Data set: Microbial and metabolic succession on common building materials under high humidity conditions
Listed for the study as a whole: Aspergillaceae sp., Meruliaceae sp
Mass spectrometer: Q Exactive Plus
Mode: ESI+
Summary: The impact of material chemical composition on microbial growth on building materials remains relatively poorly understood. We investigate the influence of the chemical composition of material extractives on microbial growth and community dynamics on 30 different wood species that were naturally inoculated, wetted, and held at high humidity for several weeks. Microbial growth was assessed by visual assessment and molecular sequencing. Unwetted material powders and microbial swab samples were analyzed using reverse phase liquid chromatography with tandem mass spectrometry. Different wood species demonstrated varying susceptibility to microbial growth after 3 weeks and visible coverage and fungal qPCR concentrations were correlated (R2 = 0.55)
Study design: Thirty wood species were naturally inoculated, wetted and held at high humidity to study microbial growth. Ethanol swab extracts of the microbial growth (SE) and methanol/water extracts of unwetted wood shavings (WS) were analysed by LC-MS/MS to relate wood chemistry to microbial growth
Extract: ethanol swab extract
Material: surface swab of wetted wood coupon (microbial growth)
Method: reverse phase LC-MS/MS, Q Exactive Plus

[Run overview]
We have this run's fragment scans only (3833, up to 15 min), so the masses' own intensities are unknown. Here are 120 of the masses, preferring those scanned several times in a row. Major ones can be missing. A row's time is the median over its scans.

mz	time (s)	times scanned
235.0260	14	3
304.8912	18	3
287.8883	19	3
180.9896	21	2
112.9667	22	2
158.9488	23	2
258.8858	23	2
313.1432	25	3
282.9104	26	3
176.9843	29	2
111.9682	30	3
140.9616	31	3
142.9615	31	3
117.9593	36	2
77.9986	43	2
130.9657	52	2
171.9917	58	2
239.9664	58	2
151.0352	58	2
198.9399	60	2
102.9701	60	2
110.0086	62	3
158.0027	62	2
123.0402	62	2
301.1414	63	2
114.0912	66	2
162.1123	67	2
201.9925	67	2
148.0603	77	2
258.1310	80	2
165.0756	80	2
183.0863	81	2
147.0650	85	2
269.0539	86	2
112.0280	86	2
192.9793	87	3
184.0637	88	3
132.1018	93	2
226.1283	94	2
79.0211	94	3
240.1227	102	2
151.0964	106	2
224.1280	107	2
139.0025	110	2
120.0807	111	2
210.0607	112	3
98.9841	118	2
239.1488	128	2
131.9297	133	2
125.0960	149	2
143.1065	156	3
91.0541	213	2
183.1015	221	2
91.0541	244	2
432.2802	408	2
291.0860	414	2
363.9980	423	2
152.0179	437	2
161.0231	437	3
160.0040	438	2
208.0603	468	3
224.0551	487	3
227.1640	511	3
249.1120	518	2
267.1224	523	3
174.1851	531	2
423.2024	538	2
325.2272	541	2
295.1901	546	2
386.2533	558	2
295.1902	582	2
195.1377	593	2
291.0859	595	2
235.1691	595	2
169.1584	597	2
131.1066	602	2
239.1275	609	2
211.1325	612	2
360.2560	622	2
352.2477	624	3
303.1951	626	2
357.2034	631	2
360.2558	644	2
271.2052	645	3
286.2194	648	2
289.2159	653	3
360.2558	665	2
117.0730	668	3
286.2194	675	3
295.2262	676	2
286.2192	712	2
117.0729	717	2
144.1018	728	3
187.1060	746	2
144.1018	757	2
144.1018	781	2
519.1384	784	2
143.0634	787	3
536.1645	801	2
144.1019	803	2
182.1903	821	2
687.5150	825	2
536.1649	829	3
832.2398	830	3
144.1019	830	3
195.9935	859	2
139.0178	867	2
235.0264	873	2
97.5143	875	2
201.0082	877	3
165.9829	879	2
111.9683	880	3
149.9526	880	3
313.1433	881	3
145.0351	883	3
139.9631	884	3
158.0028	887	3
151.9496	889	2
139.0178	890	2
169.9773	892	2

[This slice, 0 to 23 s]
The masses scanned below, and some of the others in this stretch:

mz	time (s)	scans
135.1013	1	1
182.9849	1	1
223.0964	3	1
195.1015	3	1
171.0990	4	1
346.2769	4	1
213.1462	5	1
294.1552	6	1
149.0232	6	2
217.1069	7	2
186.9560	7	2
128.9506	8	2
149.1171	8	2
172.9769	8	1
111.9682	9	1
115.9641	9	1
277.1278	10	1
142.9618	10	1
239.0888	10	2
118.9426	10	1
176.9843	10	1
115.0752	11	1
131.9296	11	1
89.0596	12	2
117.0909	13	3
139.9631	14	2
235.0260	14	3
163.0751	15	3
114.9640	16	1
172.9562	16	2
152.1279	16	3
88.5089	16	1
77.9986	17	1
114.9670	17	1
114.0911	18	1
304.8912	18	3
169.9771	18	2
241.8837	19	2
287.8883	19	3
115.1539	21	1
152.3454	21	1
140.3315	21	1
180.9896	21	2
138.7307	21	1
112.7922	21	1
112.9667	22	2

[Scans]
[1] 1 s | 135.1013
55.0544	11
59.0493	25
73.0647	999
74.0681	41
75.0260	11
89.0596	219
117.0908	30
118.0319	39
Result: Likely 2-(2-Ethoxyethoxy)ethanol, CCOCCOCCO (C6H14O3, [M+H]+). (p = 0.80). Likely class: Organooxygen compounds.
Ranked candidates for C6H14O3 [M+H]+: 2-(2-Ethoxyethoxy)ethanol, CCOCCOCCO (80%) | none of these (20%)
Peaks: m/z 89.0596 C4H9O2+ (C2H6O lost) | m/z 73.0647 C4H9O+ (*CCOCC)

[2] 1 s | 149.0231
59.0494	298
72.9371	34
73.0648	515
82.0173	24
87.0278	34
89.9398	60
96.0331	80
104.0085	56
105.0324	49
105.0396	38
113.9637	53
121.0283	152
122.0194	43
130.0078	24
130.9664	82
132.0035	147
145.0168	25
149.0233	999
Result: Ion formula C8H5O3+; adduct and structure open. Possibly formed in the source.

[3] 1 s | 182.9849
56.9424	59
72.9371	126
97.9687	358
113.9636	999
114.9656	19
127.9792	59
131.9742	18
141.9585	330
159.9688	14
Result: Likely inorganic or metal-containing ion. (p = 0.80)

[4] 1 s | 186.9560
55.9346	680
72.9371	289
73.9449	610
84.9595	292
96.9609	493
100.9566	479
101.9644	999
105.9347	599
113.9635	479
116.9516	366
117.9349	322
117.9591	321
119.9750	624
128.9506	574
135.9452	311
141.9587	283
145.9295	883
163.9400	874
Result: Likely inorganic or metal-containing ion. (p = 0.80)

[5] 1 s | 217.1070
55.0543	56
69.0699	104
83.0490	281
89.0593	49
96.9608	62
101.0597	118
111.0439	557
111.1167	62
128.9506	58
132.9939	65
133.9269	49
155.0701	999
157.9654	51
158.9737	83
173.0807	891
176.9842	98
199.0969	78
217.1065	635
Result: [M+H]+ of C10H16O5; best candidate, uncertain: Lactone G (AA-DEG), O=C1CCCCC(=O)OCCOCCO1. (p = 0.60).
Ranked candidates for C10H16O5 [M+H]+: Lactone G (AA-DEG), O=C1CCCCC(=O)OCCOCCO1 (60%) | none of these (40%)
Peaks: m/z 217.1065 C10H17O5+ precursor | m/z 199.0969 C10H15O4+ (H2O lost) | m/z 173.0807 C8H13O4+ (C2H4O lost) | m/z 155.0701 C8H11O3+ (C2H6O2 lost) | m/z 111.1167 C8H15+ | m/z 111.0439 C6H7O2+ | m/z 101.0597 C5H9O2+ | m/z 89.0593 C4H9O2+ | m/z 83.0490 C5H7O+ | m/z 69.0699 C5H9+ | m/z 55.0543 C4H7+

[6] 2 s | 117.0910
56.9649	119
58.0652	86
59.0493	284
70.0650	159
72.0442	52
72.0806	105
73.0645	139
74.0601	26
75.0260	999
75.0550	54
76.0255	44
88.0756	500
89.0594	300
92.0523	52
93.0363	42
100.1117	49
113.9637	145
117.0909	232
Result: Neutral losses: C2H4 to 89.0594. Fragments with one fitting formula: 89.0594 C4H9O2+, 88.0756 C4H10NO+, 75.0550 C2H7N2O+, 72.0806 C4H10N+, 72.0442 C3H6NO+, 70.0650 C4H8N+, 59.0493 C3H7O+, 58.0652 C3H8N+. Often a marker: 89.0594 (polyethylene glycol unit), 70.0650 (proline immonium); isomers are possible. Formula: undetermined. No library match.

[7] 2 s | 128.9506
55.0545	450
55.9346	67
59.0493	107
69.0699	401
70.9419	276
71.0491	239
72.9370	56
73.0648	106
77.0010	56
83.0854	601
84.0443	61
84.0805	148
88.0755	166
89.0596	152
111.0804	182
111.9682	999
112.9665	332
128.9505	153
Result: Formula: undetermined. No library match.

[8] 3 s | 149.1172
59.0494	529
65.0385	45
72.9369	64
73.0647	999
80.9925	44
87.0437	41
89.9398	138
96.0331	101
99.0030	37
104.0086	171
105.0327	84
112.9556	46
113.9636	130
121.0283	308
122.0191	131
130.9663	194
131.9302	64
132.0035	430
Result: C7H17O3+; most likely C7H16O3 as [M+H]+. No structure assigned.

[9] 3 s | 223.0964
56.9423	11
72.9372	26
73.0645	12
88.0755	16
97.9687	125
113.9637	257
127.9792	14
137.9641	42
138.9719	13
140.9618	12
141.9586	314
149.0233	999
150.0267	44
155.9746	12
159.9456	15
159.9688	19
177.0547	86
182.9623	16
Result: [M+H]+ of C12H14O4; probably Diethyl phthalate, CCOC(=O)c1ccccc1C(=O)OCC or a near isomer. (p = 0.82). Likely class: Benzene and substituted derivatives.
Ranked candidates for C12H14O4 [M+H]+: Diethyl phthalate, CCOC(=O)c1ccccc1C(=O)OCC (48%) | none of these (52%)
Peaks: m/z 177.0547 C10H9O3+ (C2H6O lost) | m/z 149.0233 C8H5O3+ (C4H10O lost)

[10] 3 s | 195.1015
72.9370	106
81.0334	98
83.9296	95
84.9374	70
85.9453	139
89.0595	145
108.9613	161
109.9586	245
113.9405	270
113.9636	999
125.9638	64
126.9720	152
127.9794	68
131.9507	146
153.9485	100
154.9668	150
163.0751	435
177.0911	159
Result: C11H15O3+; most likely C11H14O3 as [M+H]+. No structure assigned. Some main peaks are unassigned, so the spectrum may be mixed.

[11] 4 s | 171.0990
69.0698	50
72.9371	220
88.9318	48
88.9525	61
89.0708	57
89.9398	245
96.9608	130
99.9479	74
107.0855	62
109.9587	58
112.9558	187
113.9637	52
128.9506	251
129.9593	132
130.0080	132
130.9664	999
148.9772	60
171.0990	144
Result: Ion formula C7H16NaO3+; adduct and structure open. Another ion of the same compound would help confirm this. Some main peaks are unassigned, so the spectrum may be mixed.

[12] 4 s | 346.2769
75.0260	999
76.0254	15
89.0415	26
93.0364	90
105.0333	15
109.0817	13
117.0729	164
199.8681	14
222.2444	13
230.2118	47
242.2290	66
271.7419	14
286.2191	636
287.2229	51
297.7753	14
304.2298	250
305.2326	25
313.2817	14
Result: Neutral losses: C3H6 to 304.2298. Ranked ion formulas (unconfirmed): C19H40NO2S+ 0.29. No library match.

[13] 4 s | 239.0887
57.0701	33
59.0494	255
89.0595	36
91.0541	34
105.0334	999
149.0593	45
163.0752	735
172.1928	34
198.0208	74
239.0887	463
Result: [M+Na]+ of C10H16O5; best candidate, uncertain: Lactone G (AA-DEG), O=C1CCCCC(=O)OCCOCCO1. Another ion of the same compound would help confirm this. (p = 0.58).
Peaks: m/z 239.0887 C10H16NaO5+ precursor | m/z 163.0752 C10H11O2+ | m/z 149.0593 C9H9O2+ | m/z 105.0334 C7H5O+ | m/z 59.0494 C3H7O+

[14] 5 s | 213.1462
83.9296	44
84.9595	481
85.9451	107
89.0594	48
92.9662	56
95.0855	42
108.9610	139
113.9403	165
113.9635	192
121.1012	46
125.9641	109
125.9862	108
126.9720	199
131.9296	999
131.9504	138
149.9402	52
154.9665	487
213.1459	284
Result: Ion formula C10H22NaO3+; adduct and structure open. Another ion of the same compound would help confirm this. Some main peaks are unassigned, so the spectrum may be mixed.

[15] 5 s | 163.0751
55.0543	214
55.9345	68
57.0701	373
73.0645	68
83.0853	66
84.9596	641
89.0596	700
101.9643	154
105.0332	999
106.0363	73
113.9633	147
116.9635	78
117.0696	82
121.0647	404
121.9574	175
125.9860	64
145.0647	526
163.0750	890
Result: C10H11O2+; most likely C10H10O2 as [M+H]+. No structure assigned.

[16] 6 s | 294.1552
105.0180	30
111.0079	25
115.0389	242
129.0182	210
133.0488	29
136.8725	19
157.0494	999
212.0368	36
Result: Likely Triethyl citrate, CCOC(=O)CC(O)(CC(=O)OCC)C(=O)OCC (C12H20O7, [M+NH4]+). (p = 0.88). Likely class: Carboxylic acids and derivatives.
Ranked candidates for C12H20O7 [M+NH4]+: Triethyl citrate, CCOC(=O)CC(O)(CC(=O)OCC)C(=O)OCC (88%) | none of these (12%)
Peaks: m/z 157.0494 C7H9O4+ | m/z 129.0182 C5H5O4+ | m/z 115.0389 C5H7O3+

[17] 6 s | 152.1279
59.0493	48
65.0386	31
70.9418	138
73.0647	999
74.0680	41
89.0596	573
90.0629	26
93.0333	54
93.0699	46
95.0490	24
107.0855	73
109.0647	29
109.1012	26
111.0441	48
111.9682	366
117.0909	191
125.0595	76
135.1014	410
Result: [M+NH4]+ of C6H14O3; a weak lead is 2-(2-Ethoxyethoxy)ethanol, CCOCCOCCO or something close to it. (p = 0.51). Likely class: Organooxygen compounds.
Ranked candidates for C6H14O3 [M+NH4]+: 2-(2-Ethoxyethoxy)ethanol, CCOCCOCCO (39%) | none of these (61%)
Peaks: m/z 135.1014 C6H15O3+ (NH3 lost) | m/z 117.0909 C6H13O2+ (H2O + NH3 lost) | m/z 89.0596 C4H9O2+ | m/z 73.0647 C4H9O+ | m/z 59.0493 C3H7O+

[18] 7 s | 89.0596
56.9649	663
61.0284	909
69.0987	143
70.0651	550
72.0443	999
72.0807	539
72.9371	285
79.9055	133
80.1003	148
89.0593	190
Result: Neutral losses: C2H4 to 61.0284. Fragments with one fitting formula: 61.0284 C2H5O2+. Formula: undetermined. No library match.

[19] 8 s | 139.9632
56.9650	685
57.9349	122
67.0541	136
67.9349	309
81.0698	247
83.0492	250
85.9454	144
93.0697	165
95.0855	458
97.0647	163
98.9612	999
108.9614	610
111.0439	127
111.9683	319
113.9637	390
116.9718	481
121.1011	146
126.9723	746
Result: Likely inorganic or metal-containing ion. (p = 0.80)

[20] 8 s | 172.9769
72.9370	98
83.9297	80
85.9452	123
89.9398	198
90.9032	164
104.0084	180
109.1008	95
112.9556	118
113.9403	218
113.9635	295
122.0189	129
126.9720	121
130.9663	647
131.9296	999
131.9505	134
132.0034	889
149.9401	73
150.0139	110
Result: Likely inorganic or metal-containing ion. (p = 0.80)

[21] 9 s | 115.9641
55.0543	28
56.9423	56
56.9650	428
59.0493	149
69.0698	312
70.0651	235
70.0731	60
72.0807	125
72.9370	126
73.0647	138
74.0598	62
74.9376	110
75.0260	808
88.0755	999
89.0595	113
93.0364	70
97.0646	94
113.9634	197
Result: Formula: undetermined. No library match.

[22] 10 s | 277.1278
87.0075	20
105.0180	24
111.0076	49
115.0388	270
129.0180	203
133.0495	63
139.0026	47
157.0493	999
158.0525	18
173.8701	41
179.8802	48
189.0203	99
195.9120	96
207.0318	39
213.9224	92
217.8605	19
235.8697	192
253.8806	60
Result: [M+H]+ of C12H20O7; probably Triethyl citrate, CCOC(=O)CC(O)(CC(=O)OCC)C(=O)OCC or a near isomer. (p = 0.70). Likely class: Carboxylic acids and derivatives.
Ranked candidates for C12H20O7 [M+H]+: Triethyl citrate, CCOC(=O)CC(O)(CC(=O)OCC)C(=O)OCC (37%) | triethyl 1-hydroxypropane-1,2,3-tricarboxylate, CCOC(=O)CC(C(=O)OCC)C(O)C(=O)OCC (3%) | 2,5-diethoxy-3-ethoxycarbonyl-5-oxopentanoic acid, CCOC(=O)CC(C(=O)OCC)C(OCC)C(=O)O (3%) | none of these (57%)
Peaks: m/z 157.0493 C7H9O4+ | m/z 133.0495 C5H9O4+ | m/z 129.0180 C5H5O4+ | m/z 115.0388 C5H7O3+ | m/z 111.0076 C5H3O3+

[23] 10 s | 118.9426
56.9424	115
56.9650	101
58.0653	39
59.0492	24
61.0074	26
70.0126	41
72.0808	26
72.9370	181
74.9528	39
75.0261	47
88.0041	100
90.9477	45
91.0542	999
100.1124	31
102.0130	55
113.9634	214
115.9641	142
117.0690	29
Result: Reads as iron adduct ion (FeC2H2NNa+). (p = 0.97)

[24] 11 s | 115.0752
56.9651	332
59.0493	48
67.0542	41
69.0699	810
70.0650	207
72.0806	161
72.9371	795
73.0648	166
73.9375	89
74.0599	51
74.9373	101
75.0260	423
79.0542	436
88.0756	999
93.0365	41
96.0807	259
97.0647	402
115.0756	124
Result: Neutral losses: H2O to 97.0647, 2 H2O to 79.0542, C2H2O to 73.0648, CH2O2 to 69.0699. Fragments with one fitting formula: 97.0647 C6H9O+, 74.0599 C3H8NO+, 73.0648 C4H9O+, 70.0650 C4H8N+, 69.0699 C5H9+. Often a marker: 70.0650 (proline immonium); isomers are possible. Formula: undetermined. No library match.

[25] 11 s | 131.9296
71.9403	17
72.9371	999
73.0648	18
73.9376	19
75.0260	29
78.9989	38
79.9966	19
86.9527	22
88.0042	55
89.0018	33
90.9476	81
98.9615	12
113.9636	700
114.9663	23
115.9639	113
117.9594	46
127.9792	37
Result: Likely inorganic or metal-containing ion. This scan alone may not settle the call. (p = 0.78)

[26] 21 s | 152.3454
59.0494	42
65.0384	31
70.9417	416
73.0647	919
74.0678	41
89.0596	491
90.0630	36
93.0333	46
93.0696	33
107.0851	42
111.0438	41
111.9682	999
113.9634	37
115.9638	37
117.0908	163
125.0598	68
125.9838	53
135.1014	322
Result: Formula: undetermined. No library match.

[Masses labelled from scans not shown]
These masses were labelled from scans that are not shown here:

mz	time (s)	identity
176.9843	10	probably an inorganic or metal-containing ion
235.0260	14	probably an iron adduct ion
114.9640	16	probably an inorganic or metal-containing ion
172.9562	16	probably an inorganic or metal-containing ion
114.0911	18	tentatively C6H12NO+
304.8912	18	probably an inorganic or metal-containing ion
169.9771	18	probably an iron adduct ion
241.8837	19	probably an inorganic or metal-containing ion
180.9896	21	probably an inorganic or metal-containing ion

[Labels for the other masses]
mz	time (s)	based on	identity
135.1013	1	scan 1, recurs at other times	likely 2-(2-Ethoxyethoxy)ethanol, C6H14O3 [M+H]+, usually a lab contaminant (perhaps background, or a peak's tail)
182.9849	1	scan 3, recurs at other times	probably an inorganic or metal-containing ion (perhaps background, or a peak's tail)
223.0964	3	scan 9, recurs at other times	likely Diethyl phthalate or an isomer, C12H14O4 [M+H]+, usually a lab contaminant (perhaps background, or a peak's tail)
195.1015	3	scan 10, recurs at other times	probably C11H14O3 [M+H]+ (the spectrum may be mixed) (perhaps background, or a peak's tail)
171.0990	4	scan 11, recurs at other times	probably C7H16NaO3+ (the spectrum may be mixed) (perhaps background, or a peak's tail)
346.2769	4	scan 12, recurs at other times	not assigned (perhaps background, or a peak's tail)
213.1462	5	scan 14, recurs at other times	probably C10H22NaO3+ (the spectrum may be mixed) (perhaps background, or a peak's tail)
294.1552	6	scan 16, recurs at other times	likely Triethyl citrate, C12H20O7 [M+NH4]+, usually a lab contaminant (perhaps background, or a peak's tail)
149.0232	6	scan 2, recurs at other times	probably C8H5O3+ (perhaps background, or a peak's tail)
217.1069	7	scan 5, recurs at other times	tentatively Lactone G (AA-DEG), C10H16O5 [M+H]+, usually a lab contaminant (perhaps background, or a peak's tail)
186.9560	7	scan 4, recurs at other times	probably an inorganic or metal-containing ion (perhaps background, or a peak's tail)
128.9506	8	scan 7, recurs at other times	not assigned (perhaps background, or a peak's tail)
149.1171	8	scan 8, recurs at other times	probably C7H16O3 [M+H]+ (perhaps background, or a peak's tail)
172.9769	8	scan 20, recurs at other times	probably an inorganic or metal-containing ion (perhaps background, or a peak's tail)
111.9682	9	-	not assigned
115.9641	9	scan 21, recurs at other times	not assigned (perhaps background, or a peak's tail)
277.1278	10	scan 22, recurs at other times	likely Triethyl citrate or an isomer, C12H20O7 [M+H]+, usually a lab contaminant (perhaps background, or a peak's tail)
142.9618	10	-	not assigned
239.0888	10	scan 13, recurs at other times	tentatively Lactone G (AA-DEG), C10H16O5 [M+Na]+, usually a lab contaminant (perhaps background, or a peak's tail)
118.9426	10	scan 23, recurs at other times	probably an iron adduct ion (perhaps background, or a peak's tail)
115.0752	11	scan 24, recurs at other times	not assigned (perhaps background, or a peak's tail)
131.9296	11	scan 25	probably an inorganic or metal-containing ion
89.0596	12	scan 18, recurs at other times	not assigned (perhaps background, or a peak's tail)
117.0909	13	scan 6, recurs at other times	not assigned (perhaps background, or a peak's tail)
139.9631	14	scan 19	probably an inorganic or metal-containing ion
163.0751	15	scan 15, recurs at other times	probably C10H10O2 [M+H]+ (perhaps background, or a peak's tail)
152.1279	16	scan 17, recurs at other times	tentatively 2-(2-Ethoxyethoxy)ethanol or an isomer, C6H14O3 [M+NH4]+, usually a lab contaminant (perhaps background, or a peak's tail)
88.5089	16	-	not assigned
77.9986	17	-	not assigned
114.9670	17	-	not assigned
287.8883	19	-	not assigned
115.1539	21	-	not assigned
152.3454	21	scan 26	not assigned
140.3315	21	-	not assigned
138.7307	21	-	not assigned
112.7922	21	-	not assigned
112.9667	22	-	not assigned